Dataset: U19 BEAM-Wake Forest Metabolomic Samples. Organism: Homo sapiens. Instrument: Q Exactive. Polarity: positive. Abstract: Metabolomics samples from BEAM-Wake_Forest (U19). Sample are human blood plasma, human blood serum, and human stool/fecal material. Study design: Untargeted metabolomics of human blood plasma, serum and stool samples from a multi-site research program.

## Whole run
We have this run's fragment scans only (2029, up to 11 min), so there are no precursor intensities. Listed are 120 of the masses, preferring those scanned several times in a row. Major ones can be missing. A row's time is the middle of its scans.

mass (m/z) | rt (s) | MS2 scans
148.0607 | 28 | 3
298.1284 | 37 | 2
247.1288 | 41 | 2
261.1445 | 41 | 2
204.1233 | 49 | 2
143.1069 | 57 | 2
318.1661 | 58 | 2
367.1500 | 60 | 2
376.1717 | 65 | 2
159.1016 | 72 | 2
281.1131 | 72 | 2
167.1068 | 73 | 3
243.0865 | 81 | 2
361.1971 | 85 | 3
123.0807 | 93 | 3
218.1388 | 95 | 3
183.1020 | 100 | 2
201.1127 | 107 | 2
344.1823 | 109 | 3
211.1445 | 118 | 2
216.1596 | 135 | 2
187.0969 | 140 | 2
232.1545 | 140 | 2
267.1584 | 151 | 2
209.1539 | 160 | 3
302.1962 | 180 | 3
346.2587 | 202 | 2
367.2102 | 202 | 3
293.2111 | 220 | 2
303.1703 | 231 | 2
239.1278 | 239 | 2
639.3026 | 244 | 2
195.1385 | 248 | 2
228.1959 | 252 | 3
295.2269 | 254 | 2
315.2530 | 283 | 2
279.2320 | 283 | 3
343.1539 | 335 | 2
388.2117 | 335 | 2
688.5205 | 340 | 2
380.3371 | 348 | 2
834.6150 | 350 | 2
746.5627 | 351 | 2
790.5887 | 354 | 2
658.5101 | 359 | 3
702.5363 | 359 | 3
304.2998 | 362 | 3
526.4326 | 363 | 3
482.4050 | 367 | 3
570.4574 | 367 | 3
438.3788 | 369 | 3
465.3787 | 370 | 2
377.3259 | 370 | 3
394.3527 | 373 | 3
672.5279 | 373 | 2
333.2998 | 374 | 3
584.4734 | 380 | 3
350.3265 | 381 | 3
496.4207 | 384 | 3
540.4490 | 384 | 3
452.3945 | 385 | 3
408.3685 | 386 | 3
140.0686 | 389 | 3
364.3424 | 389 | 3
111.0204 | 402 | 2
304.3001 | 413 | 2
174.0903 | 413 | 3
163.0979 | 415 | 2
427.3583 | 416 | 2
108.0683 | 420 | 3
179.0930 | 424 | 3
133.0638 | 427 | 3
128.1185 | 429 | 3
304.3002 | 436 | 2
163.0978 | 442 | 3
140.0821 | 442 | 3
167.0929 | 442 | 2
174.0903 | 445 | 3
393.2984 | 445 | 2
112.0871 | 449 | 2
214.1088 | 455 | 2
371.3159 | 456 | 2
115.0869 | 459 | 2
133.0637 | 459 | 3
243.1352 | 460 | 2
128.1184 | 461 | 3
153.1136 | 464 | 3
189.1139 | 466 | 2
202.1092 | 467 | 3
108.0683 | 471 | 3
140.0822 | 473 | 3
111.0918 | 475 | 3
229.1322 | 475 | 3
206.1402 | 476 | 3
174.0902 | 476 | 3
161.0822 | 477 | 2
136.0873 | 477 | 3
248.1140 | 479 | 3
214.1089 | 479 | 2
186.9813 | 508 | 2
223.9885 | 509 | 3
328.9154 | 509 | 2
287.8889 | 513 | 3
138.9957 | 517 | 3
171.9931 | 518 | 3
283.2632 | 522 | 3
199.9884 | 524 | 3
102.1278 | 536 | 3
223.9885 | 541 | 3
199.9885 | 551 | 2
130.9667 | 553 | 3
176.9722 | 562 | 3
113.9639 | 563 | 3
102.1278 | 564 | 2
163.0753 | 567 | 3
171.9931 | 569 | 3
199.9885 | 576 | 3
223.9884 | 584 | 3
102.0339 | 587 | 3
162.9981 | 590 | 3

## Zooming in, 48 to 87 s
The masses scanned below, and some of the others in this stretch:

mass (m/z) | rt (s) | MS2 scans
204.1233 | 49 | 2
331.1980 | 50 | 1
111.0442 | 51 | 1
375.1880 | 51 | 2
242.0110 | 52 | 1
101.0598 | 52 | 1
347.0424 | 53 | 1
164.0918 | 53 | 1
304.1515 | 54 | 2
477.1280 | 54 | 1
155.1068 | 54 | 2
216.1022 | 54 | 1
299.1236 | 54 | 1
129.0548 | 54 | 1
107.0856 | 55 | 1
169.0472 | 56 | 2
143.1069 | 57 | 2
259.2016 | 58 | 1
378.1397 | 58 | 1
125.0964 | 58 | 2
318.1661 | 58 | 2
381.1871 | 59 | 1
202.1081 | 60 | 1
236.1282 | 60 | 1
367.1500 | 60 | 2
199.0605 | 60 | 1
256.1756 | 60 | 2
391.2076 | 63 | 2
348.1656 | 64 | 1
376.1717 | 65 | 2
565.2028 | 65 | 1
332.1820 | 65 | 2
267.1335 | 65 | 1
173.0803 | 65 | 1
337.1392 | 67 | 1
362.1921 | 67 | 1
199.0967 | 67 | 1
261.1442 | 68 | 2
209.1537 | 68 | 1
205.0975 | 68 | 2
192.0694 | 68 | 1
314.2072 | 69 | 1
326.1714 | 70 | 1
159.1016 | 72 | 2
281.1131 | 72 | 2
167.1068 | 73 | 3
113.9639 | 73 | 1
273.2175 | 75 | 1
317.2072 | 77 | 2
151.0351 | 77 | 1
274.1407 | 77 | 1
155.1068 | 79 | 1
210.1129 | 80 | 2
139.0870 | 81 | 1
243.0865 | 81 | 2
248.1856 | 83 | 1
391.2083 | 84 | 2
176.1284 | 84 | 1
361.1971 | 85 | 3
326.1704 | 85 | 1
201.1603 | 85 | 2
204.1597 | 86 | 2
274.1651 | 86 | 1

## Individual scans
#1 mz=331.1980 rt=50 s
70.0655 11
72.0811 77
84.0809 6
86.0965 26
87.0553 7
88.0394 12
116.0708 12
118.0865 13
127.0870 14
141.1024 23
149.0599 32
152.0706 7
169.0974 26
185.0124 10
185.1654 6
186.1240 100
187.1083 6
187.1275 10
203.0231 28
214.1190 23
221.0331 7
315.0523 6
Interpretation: Ion C14H27N4O5+, likely [M+H]+ of C14H26N4O5; structure open. Class: Polypeptides.
Ranked candidates for C14H26N4O5 [M+H]+: Asn-Val-Val, CC(C)C(NC(=O)C(NC(=O)C(N)CC(N)=O)C(C)C)C(=O)O: 0.53; not listed: 0.47
Annotated peaks: 70.0655 C4H8N+; 72.0811 C4H10N+; 84.0809 C5H10N+; 86.0965 C5H12N+; 87.0553 C3H7N2O+; 88.0394 C3H6NO2+; 116.0708 C5H10NO2+; 118.0865 C5H12NO2+; 127.0870 C6H11N2O+; 141.1024 C7H13N2O+; 149.0599 C9H9O2+; 152.0706 C8H10NO2+; 169.0974 C8H13N2O2+; 185.1654 C10H21N2O+; 186.1240 C8H16N3O2+; 187.1083 C8H15N2O3+; 214.1190 C9H16N3O3+

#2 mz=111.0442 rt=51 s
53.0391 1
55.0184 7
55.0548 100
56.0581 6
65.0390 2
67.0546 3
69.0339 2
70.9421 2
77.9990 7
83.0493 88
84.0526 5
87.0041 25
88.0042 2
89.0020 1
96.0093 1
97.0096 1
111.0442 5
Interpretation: Ion formula C6H7O2+; adduct and structure open. May be an in-source fragment.
Annotated peaks: 55.0184 C3H3O+ (loss of C3H4O); 55.0548 C4H7+ (loss of C2O2); 83.0493 C5H7O+ (loss of CO); 111.0442 precursor

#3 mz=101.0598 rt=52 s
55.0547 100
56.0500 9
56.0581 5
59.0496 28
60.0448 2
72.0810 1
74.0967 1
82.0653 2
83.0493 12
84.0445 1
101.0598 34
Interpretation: Ion formula C5H9O2+; adduct and structure open. May be an in-source fragment.
Annotated peaks: 55.0547 C4H7+ (loss of CH2O2); 59.0496 C3H7O+ (loss of C2H2O); 83.0493 C5H7O+ (loss of H2O); 101.0598 precursor

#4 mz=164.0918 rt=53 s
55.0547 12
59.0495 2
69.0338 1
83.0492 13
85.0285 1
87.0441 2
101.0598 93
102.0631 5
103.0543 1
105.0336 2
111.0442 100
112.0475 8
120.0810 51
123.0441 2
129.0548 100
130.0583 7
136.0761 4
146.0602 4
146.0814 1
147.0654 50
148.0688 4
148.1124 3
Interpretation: [M+NH4]+ of C6H10O4, probably adipic acid, O=C(O)CCCCC(=O)O.
Ranked candidates for C6H10O4 [M+NH4]+: adipic acid, O=C(O)CCCCC(=O)O: 0.74; 3-Methylglutaric acid, CC(CC(=O)O)CC(=O)O: 0.05; 2-Methylglutaric acid, CC(CCC(=O)O)C(=O)O: 0.04; not listed: 0.17
Annotated peaks: 55.0547 C4H7+; 83.0492 C5H7O+; 101.0598 C5H9O2+ (*CCCCC(=O)O); 111.0442 C6H7O2+ (loss of 2 H2O + NH3); 129.0548 C6H9O3+ (loss of H2O + NH3); 147.0654 C6H11O4+ (loss of NH3)

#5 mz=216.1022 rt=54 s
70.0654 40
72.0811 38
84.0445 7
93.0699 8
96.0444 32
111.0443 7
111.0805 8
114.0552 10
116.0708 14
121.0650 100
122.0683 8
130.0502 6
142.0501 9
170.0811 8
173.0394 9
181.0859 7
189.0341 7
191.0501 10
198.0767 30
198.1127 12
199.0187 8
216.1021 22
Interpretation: Ion formula C13H14NO2+; adduct and structure open.
Annotated peaks: 70.0654 C4H8N+; 84.0445 C4H6NO+; 93.0699 C7H9+; 96.0444 C5H6NO+; 111.0443 C6H7O2+; 111.0805 C7H11O+; 114.0552 C5H8NO2+; 116.0708 C5H10NO2+; 121.0650 C8H9O+ (loss of C5H5NO); 216.1021 precursor

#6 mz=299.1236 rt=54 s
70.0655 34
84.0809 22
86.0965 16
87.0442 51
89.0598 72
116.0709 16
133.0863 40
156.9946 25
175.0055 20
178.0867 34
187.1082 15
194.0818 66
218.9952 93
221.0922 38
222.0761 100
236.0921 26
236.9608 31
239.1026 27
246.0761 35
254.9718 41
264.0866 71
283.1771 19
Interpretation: Ion formula C13H19N2O6+; adduct and structure open.
Ranked candidates for C13H15NO6 [M+NH4]+: O=C(O)CCc1cc(O)c2n(c1=O)C(C(=O)O)CCC2: 0.11; not listed: 0.89
Annotated peaks: 70.0655 C4H8N+; 84.0809 C5H10N+; 86.0965 C5H12N+; 87.0442 C4H7O2+; 89.0598 C4H9O2+; 116.0709 C5H10NO2+; 133.0863 C6H13O3+; 178.0867 C10H12NO2+; 187.1082 C8H15N2O3+; 194.0818 C10H12NO3+; 221.0922 C11H13N2O3+ (loss of C2H6O3); 222.0761 C11H12NO4+ (loss of C2H7NO2); 236.0921 C12H14NO4+ (loss of CH5NO2); 239.1026 C11H15N2O4+ (loss of C2H4O2); 246.0761 C13H12NO4+ (loss of 2 H2O + NH3); 264.0866 C13H14NO5+ (loss of H2O + NH3)

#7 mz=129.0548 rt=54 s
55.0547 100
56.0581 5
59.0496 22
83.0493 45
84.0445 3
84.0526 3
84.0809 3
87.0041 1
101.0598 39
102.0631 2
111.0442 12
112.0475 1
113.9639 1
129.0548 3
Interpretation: Appears at about the same time as scan 4, and together they fit one molecule, C6H10O4, as [M+NH4]+ there and [M+H-H2O]+ here. That would make the ion C6H9O3+.
Annotated peaks: 55.0547 C4H7+ (loss of C2H2O3); 59.0496 C3H7O+ (loss of C3H2O2); 83.0493 C5H7O+ (loss of CH2O2); 101.0598 C5H9O2+ (loss of CO); 111.0442 C6H7O2+ (loss of H2O); 129.0548 precursor

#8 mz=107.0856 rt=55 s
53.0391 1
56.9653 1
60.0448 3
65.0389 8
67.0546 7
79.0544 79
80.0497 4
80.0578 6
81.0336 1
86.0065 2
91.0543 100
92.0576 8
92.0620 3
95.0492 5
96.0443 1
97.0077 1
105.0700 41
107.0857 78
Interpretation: Ion formula C8H11+; adduct and structure open.
Annotated peaks: 65.0389 C5H5+ (loss of C3H6); 67.0546 C5H7+ (loss of C3H4); 79.0544 C6H7+ (loss of C2H4); 91.0543 C7H7+ (loss of CH4); 107.0857 precursor

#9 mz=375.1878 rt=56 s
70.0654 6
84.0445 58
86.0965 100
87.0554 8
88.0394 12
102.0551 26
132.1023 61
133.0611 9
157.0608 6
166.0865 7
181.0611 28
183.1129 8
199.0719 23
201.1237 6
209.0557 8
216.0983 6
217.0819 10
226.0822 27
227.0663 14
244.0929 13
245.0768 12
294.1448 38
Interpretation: Ion C15H27N4O7+, likely [M+H]+ of C15H26N4O7; structure open. Class: Polypeptides.
Annotated peaks: 70.0654 C4H8N+; 84.0445 C4H6NO+; 86.0965 C5H12N+; 87.0554 C3H7N2O+; 88.0394 C3H6NO2+; 102.0551 C4H8NO2+; 132.1023 C6H14NO2+; 133.0611 C4H9N2O3+; 157.0608 C6H9N2O3+; 166.0865 C9H12NO2+; 181.0611 C8H9N2O3+; 183.1129 C9H15N2O2+; 199.0719 C8H11N2O4+; 201.1237 C9H17N2O3+; 216.0983 C8H14N3O4+; 217.0819 C8H13N2O5+; 226.0822 C9H12N3O4+; 227.0663 C9H11N2O5+; 244.0929 C9H14N3O5+; 245.0768 C9H13N2O6+; 294.1448 C14H20N3O4+

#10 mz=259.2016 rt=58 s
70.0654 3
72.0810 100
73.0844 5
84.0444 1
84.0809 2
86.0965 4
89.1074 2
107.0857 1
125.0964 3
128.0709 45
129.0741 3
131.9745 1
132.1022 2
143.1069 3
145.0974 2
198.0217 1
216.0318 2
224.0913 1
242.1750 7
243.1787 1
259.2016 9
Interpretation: Ion C13H27N2O3+, likely [M+H]+ of C13H26N2O3; structure open.
Annotated peaks: 72.0810 C4H10N+; 86.0965 C5H12N+; 128.0709 C6H10NO2+; 242.1750 C13H24NO3+ (loss of NH3); 259.2016 precursor

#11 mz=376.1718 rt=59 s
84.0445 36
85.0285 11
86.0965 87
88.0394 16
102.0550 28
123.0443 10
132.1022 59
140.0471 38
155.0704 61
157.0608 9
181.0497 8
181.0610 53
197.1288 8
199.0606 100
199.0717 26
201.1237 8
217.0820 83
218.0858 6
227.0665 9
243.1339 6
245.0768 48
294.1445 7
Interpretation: Ion C15H26N3O8+, likely [M+H]+ of C15H25N3O8; structure open. Class: Polypeptides.
Annotated peaks: 84.0445 C4H6NO+; 85.0285 C4H5O2+; 86.0965 C5H12N+; 88.0394 C3H6NO2+; 102.0550 C4H8NO2+; 123.0443 C7H7O2+; 132.1022 C6H14NO2+; 140.0471 C7H8O3+•; 155.0704 C8H11O3+; 157.0608 C6H9N2O3+; 181.0497 C9H9O4+; 181.0610 C8H9N2O3+; 197.1288 C10H17N2O2+; 199.0606 C9H11O5+; 199.0717 C8H11N2O4+; 201.1237 C9H17N2O3+; 217.0820 C8H13N2O5+; 227.0665 C9H11N2O5+; 243.1339 C11H19N2O4+; 245.0768 C9H13N2O6+; 294.1445 C14H20N3O4+

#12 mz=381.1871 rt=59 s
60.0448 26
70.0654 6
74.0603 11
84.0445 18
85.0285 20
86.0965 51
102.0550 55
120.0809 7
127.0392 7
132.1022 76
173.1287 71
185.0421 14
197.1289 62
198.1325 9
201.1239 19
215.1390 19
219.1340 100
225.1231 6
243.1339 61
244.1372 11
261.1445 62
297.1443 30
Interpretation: Ion C15H29N2O9+, likely [M+H]+ of C15H28N2O9; structure open.
Annotated peaks: 60.0448 C2H6NO+; 70.0654 C4H8N+; 74.0603 C3H8NO+; 84.0445 C4H6NO+; 85.0285 C4H5O2+; 86.0965 C5H12N+; 102.0550 C4H8NO2+; 120.0809 C8H10N+; 127.0392 C6H7O3+; 132.1022 C6H14NO2+; 173.1287 C8H17N2O2+; 197.1289 C10H17N2O2+; 201.1239 C9H17N2O3+; 215.1390 C10H19N2O3+; 219.1340 C9H19N2O4+; 243.1339 C11H19N2O4+; 261.1445 C11H21N2O5+; 297.1443 C14H21N2O5+

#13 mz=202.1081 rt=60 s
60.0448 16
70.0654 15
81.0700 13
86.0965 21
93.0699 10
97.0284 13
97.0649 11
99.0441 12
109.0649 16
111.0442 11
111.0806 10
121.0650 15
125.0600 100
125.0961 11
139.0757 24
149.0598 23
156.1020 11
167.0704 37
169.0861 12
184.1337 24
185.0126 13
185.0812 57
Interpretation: Ion formula C9H16NO4+; adduct and structure open.
Annotated peaks: 81.0700 C6H9+; 93.0699 C7H9+; 97.0284 C5H5O2+; 97.0649 C6H9O+; 99.0441 C5H7O2+; 109.0649 C7H9O+ (loss of C2H7NO3); 111.0442 C6H7O2+ (loss of C3H9NO2); 111.0806 C7H11O+ (loss of C2H5NO3); 121.0650 C8H9O+; 125.0600 C7H9O2+ (loss of C2H7NO2); 125.0961 C8H13O+ (loss of CH3NO3); 139.0757 C8H11O2+ (loss of CH5NO2); 149.0598 C9H9O2+ (loss of 2 H2O + NH3); 156.1020 C8H14NO2+ (loss of CH2O2); 167.0704 C9H11O3+ (loss of H2O + NH3); 185.0812 C9H13O4+ (loss of NH3)

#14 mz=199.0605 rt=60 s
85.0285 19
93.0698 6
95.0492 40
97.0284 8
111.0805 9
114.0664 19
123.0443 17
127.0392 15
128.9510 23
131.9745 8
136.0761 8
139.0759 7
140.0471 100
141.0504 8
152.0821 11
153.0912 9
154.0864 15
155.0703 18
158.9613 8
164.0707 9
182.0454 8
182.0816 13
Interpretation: Ion C9H11O5+, likely [M+H]+ of C9H10O5; structure open. Class: Benzene and substituted derivatives.
Ranked candidates for C9H10O5 [M+H]+: Syringic acid, COc1cc(C(=O)O)cc(OC)c1O: 0.15; 3-Hydroxy-4,5-dimethoxybenzoic acid, COc1cc(C(=O)O)cc(O)c1OC: 0.10; not listed: 0.75
Annotated peaks: 85.0285 C4H5O2+; 93.0698 C7H9+; 95.0492 C6H7O+; 97.0284 C5H5O2+; 111.0805 C7H11O+ (loss of C2O4); 123.0443 C7H7O2+ (loss of C2H4O3); 127.0392 C6H7O3+ (loss of C3H4O2); 140.0471 C7H8O3+•; 155.0703 C8H11O3+ (loss of CO2)

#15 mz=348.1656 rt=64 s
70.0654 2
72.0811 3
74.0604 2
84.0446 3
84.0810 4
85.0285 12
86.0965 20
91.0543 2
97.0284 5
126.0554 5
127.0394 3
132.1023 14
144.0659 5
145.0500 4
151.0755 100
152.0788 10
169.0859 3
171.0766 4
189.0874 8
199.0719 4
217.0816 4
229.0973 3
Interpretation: Ion formula C15H26NO8+; adduct and structure open.
Annotated peaks: 85.0285 C4H5O2+; 97.0284 C5H5O2+; 145.0500 C6H9O4+; 151.0755 C9H11O2+

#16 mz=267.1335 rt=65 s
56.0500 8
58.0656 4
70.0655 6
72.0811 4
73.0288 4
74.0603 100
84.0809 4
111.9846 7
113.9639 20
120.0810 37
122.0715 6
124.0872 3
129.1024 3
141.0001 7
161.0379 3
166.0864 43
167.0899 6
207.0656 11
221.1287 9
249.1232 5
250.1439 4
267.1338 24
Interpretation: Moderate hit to H-Thr-Phe-OH, CC(O)C(N)C(=O)NC(Cc1ccccc1)C(=O)O; C13H18N2O4 as [M+H]+. The formula is firmer than the structure. Class: Carboxylic acids and derivatives.
Annotated peaks: 56.0500 C3H6N+; 58.0656 C3H8N+; 70.0655 C4H8N+; 72.0811 C4H10N+; 73.0288 C3H5O2+; 74.0603 C3H8NO+; 84.0809 C5H10N+; 120.0810 C8H10N+; 129.1024 C6H13N2O+; 166.0864 C9H12NO2+; 221.1287 C12H17N2O2+ (loss of CH2O2); 249.1232 C13H17N2O3+ (loss of H2O); 267.1338 precursor

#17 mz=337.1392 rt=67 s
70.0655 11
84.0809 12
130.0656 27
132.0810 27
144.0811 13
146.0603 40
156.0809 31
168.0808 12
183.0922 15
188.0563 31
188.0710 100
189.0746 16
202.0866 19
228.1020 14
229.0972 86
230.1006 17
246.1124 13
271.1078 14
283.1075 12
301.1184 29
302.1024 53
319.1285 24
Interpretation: Ion C16H21N2O6+, likely [M+H]+ of C16H20N2O6; structure open.
Ranked candidates for C16H20N2O6 [M+H]+: NC(Cc1cn(C2OCC(O)C(O)C2O)c2ccccc12)C(=O)O: 0.08; NC(Cc1c(C2OCC(O)C(O)C2O)[nH]c2ccccc12)C(=O)O: 0.08; NC(Cc1cn(C2OC(CO)C(O)C2O)c2ccccc12)C(=O)O (in silico): 0.05; O=C(O)C1Cc2c([nH]c3ccccc23)C(C(O)C(O)C(O)CO)N1: 0.05; not listed: 0.74
Annotated peaks: 70.0655 C4H8N+; 84.0809 C5H10N+; 130.0656 C9H8N+; 132.0810 C9H10N+; 144.0811 C10H10N+; 146.0603 C9H8NO+; 156.0809 C11H10N+; 168.0808 C12H10N+; 183.0922 C12H11N2+; 188.0563 C7H10NO5+; 188.0710 C11H10NO2+; 202.0866 C12H12NO2+; 228.1020 C14H14NO2+; 229.0972 C13H13N2O2+; 246.1124 C14H16NO3+ (loss of C2H5NO3); 271.1078 C15H15N2O3+; 283.1075 C16H15N2O3+ (loss of 3 H2O); 301.1184 C16H17N2O4+ (loss of 2 H2O); 302.1024 C16H16NO5+ (loss of H2O + NH3); 319.1285 C16H19N2O5+ (loss of H2O)

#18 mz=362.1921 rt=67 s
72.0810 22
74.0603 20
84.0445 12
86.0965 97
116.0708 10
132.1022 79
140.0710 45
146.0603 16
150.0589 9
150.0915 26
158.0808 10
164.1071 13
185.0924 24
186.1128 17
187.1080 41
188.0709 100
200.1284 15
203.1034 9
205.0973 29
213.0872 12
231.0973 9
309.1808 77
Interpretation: Ion C15H28N3O7+, likely [M+H]+ of C15H27N3O7; structure open.
Annotated peaks: 72.0810 C4H10N+; 74.0603 C3H8NO+; 84.0445 C4H6NO+; 86.0965 C5H12N+; 116.0708 C5H10NO2+; 132.1022 C6H14NO2+; 140.0710 C7H10NO2+; 146.0603 C9H8NO+; 150.0915 C9H12NO+; 158.0808 C7H12NO3+; 164.1071 C10H14NO+; 185.0924 C8H13N2O3+; 186.1128 C9H16NO3+; 187.1080 C8H15N2O3+; 188.0709 C11H10NO2+; 200.1284 C10H18NO3+; 203.1034 C8H15N2O4+; 213.0872 C9H13N2O4+; 231.0973 C9H15N2O5+

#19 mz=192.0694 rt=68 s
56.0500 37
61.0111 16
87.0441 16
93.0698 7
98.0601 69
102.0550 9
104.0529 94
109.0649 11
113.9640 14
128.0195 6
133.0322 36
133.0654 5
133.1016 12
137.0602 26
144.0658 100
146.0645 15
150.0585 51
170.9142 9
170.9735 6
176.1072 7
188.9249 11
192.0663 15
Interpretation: C7H13NO3S, [M+H]+: N-acetyl-dl-methionine or an isomer (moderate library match). CSCCC(NC(C)=O)C(=O)O Could also be CCCC(=O)NC(CS)C(=O)O. (Carboxylic acids and derivatives).
Annotated peaks: 56.0500 C3H6N+; 61.0111 C2H5S+; 98.0601 C5H8NO+ (loss of C2H6O2S); 102.0550 C4H8NO2+ (loss of C3H6OS); 104.0529 C4H10NS+ (loss of C3H4O3); 133.0322 C5H9O2S+ (loss of C2H5NO); 144.0658 C6H10NO3+ (loss of CH4S); 146.0645 C6H12NOS+ (loss of CH2O2); 150.0585 C5H12NO2S+ (loss of C2H2O)

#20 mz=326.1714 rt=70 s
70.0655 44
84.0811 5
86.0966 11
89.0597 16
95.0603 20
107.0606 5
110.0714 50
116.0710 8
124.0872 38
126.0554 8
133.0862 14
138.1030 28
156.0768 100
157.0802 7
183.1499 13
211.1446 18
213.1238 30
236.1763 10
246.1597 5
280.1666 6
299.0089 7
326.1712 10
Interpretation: Ion C15H24N3O5+, likely [M+H]+ of C15H23N3O5; structure open.
Annotated peaks: 70.0655 C4H8N+; 84.0811 C5H10N+; 86.0966 C5H12N+; 89.0597 C4H9O2+; 95.0603 C5H7N2+; 107.0606 C6H7N2+; 110.0714 C5H8N3+; 116.0710 C5H10NO2+; 124.0872 C6H10N3+; 126.0554 C6H8NO2+; 133.0862 C6H13O3+; 138.1030 C7H12N3+; 156.0768 C6H10N3O2+; 183.1499 C10H19N2O+; 211.1446 C11H19N2O2+; 213.1238 C10H17N2O3+; 236.1763 C13H22N3O+ (loss of C2H2O4); 246.1597 C14H20N3O+ (loss of CH4O4); 280.1666 C14H22N3O3+ (loss of CH2O2); 326.1712 precursor

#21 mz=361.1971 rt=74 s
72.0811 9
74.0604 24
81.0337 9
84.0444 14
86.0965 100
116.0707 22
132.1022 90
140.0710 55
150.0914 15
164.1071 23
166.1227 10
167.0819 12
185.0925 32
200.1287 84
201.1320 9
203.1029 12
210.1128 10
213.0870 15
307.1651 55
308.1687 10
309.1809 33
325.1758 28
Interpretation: Ion C16H29N2O7+, likely [M+H]+ of C16H28N2O7; structure open.
Annotated peaks: 72.0811 C4H10N+; 74.0604 C3H8NO+; 81.0337 C5H5O+; 84.0444 C4H6NO+; 86.0965 C5H12N+; 116.0707 C5H10NO2+; 132.1022 C6H14NO2+; 140.0710 C7H10NO2+; 150.0914 C9H12NO+; 164.1071 C10H14NO+; 166.1227 C10H16NO+; 167.0819 C8H11N2O2+; 185.0925 C8H13N2O3+; 200.1287 C10H18NO3+; 203.1029 C8H15N2O4+; 210.1128 C11H16NO3+; 213.0870 C9H13N2O4+; 307.1651 C16H23N2O4+ (loss of 3 H2O); 325.1758 C16H25N2O5+ (loss of 2 H2O)

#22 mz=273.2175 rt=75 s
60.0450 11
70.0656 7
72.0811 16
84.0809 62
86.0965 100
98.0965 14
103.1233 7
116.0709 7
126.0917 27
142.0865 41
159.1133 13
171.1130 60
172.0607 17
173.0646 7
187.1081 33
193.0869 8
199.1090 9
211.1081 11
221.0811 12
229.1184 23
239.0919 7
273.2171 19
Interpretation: Ion C14H29N2O3+, likely [M+H]+ of C14H28N2O3; structure open.
Annotated peaks: 60.0450 C2H6NO+; 70.0656 C4H8N+; 72.0811 C4H10N+; 84.0809 C5H10N+; 86.0965 C5H12N+; 98.0965 C6H12N+; 103.1233 C5H15N2+; 116.0709 C5H10NO2+; 126.0917 C7H12NO+; 142.0865 C7H12NO2+; 159.1133 C7H15N2O2+; 171.1130 C8H15N2O2+; 187.1081 C8H15N2O3+ (loss of C6H14); 273.2171 precursor

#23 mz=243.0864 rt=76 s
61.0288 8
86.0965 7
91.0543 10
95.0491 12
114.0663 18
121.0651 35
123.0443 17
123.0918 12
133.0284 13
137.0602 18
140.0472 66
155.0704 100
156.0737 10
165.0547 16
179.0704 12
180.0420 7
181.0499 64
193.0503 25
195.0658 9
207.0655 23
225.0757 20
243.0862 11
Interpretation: Ion C11H15O6+, likely [M+H]+ of C11H14O6; structure open. Class: Organooxygen compounds.
Ranked candidates for C11H14O6 [M+H]+: 2,3-dihydroxy-1-(4-hydroxy-3,5-dimethoxyphenyl)propan-1-one, COc1cc(C(=O)C(O)CO)cc(OC)c1O: 0.48; methyl 2-hydroxy-2-(4-hydroxy-3,5-dimethoxyphenyl)acetate, COC(=O)C(O)c1cc(OC)c(O)c(OC)c1: 0.04; not listed: 0.48
Annotated peaks: 61.0288 C2H5O2+; 91.0543 C7H7+; 95.0491 C6H7O+; 121.0651 C8H9O+; 123.0443 C7H7O2+; 133.0284 C8H5O2+; 137.0602 C8H9O2+; 140.0472 C7H8O3+•; 155.0704 C8H11O3+ (loss of C3H4O3); 165.0547 C9H9O3+ (loss of C2H6O3); 179.0704 C10H11O3+ (loss of CH2O2 + H2O); 181.0499 C9H9O4+ (loss of C2H6O2); 193.0503 C10H9O4+; 195.0658 C10H11O4+ (loss of CH4O2); 207.0655 C11H11O4+ (loss of 2 H2O); 225.0757 C11H13O5+ (loss of H2O); 243.0862 precursor

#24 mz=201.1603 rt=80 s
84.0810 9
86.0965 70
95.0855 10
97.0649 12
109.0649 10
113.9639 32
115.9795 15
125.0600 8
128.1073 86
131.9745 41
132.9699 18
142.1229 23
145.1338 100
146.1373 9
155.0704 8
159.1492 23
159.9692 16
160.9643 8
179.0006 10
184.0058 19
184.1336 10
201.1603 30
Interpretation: Ion C10H21N2O2+, likely [M+H]+ of C10H20N2O2; structure open. Class: Carboxylic acids and derivatives.
Ranked candidates for C10H20N2O2 [M+H]+: CCC(=O)NCCCCCNC(C)=O (in silico): 0.13; not listed: 0.87
Annotated peaks: 84.0810 C5H10N+; 86.0965 C5H12N+; 95.0855 C7H11+; 97.0649 C6H9O+; 109.0649 C7H9O+; 128.1073 C7H14NO+ (loss of C3H7NO); 142.1229 C8H16NO+ (loss of C2H5NO); 145.1338 C7H17N2O+ (loss of C3H4O); 159.1492 C8H19N2O+ (loss of C2H2O); 184.1336 C10H18NO2+ (loss of NH3); 201.1603 precursor

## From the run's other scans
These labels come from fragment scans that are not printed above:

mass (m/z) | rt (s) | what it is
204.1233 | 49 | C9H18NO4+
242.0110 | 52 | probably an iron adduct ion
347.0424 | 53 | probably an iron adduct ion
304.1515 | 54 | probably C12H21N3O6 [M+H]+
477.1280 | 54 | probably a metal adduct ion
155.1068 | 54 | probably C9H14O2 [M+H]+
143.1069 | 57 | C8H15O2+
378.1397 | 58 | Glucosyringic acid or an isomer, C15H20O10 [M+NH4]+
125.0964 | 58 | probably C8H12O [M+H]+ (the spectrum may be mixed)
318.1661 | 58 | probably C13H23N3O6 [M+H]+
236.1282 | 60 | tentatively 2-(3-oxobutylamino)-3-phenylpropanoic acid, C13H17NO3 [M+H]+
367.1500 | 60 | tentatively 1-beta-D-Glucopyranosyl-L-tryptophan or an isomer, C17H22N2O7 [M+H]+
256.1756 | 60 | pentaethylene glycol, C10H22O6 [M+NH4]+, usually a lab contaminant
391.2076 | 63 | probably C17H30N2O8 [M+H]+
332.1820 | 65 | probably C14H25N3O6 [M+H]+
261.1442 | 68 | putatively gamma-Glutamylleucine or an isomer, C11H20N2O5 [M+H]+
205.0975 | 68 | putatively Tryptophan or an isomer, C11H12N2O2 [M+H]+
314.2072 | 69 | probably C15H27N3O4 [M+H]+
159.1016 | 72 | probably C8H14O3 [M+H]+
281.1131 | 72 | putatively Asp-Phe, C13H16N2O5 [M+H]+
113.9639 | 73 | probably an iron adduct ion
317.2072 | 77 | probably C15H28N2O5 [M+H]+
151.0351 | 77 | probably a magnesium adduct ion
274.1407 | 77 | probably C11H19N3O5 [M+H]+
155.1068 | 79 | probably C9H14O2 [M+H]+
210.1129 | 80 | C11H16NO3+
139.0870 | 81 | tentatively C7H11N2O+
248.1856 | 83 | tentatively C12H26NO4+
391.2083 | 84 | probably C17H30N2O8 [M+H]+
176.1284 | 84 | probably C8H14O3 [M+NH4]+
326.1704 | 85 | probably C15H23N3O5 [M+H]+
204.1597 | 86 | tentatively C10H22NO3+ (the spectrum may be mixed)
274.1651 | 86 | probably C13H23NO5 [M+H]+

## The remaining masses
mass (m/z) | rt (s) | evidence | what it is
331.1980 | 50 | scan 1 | probably C14H26N4O5 [M+H]+
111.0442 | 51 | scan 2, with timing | probably [M+H-2H2O]+ of the molecule that gives 164.0918 (likely adipic acid)
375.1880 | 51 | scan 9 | probably C15H26N4O7 [M+H]+
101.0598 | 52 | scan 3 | C5H9O2+
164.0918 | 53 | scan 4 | likely adipic acid, C6H10O4 [M+NH4]+
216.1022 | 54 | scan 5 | C13H14NO2+
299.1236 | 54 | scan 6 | C13H19N2O6+
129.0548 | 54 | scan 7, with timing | probably [M+H-H2O]+ of the molecule that gives 164.0918 (likely adipic acid)
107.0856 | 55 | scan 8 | C8H11+
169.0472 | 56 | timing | probably [M+Na]+ of the molecule that gives 164.0918 (likely adipic acid)
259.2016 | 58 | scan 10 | probably C13H26N2O3 [M+H]+
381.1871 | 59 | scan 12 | probably C15H28N2O9 [M+H]+
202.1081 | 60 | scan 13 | C9H16NO4+
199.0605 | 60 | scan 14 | probably C9H10O5 [M+H]+
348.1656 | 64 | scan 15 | C15H26NO8+
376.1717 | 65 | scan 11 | probably C15H25N3O8 [M+H]+
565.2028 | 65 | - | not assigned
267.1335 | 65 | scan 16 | tentatively H-Thr-Phe-OH or an isomer, C13H18N2O4 [M+H]+
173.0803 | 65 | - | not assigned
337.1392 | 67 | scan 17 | probably C16H20N2O6 [M+H]+
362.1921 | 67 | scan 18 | probably C15H27N3O7 [M+H]+
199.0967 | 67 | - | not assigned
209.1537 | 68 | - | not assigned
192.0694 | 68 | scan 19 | tentatively N-acetyl-dl-methionine or an isomer, C7H13NO3S [M+H]+
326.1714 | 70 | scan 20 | probably C15H23N3O5 [M+H]+
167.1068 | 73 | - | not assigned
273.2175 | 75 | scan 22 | probably C14H28N2O3 [M+H]+
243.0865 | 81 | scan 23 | probably C11H14O6 [M+H]+
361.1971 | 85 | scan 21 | probably C16H28N2O7 [M+H]+
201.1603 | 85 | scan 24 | probably C10H20N2O2 [M+H]+

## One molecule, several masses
- At 53 s, 4 masses probably come from one molecule, likely adipic acid (C6H10O4): 164.0918 [M+NH4]+, 169.0472 [M+Na]+, 129.0548 [M+H-H2O]+ and 111.0442 [M+H-2H2O]+.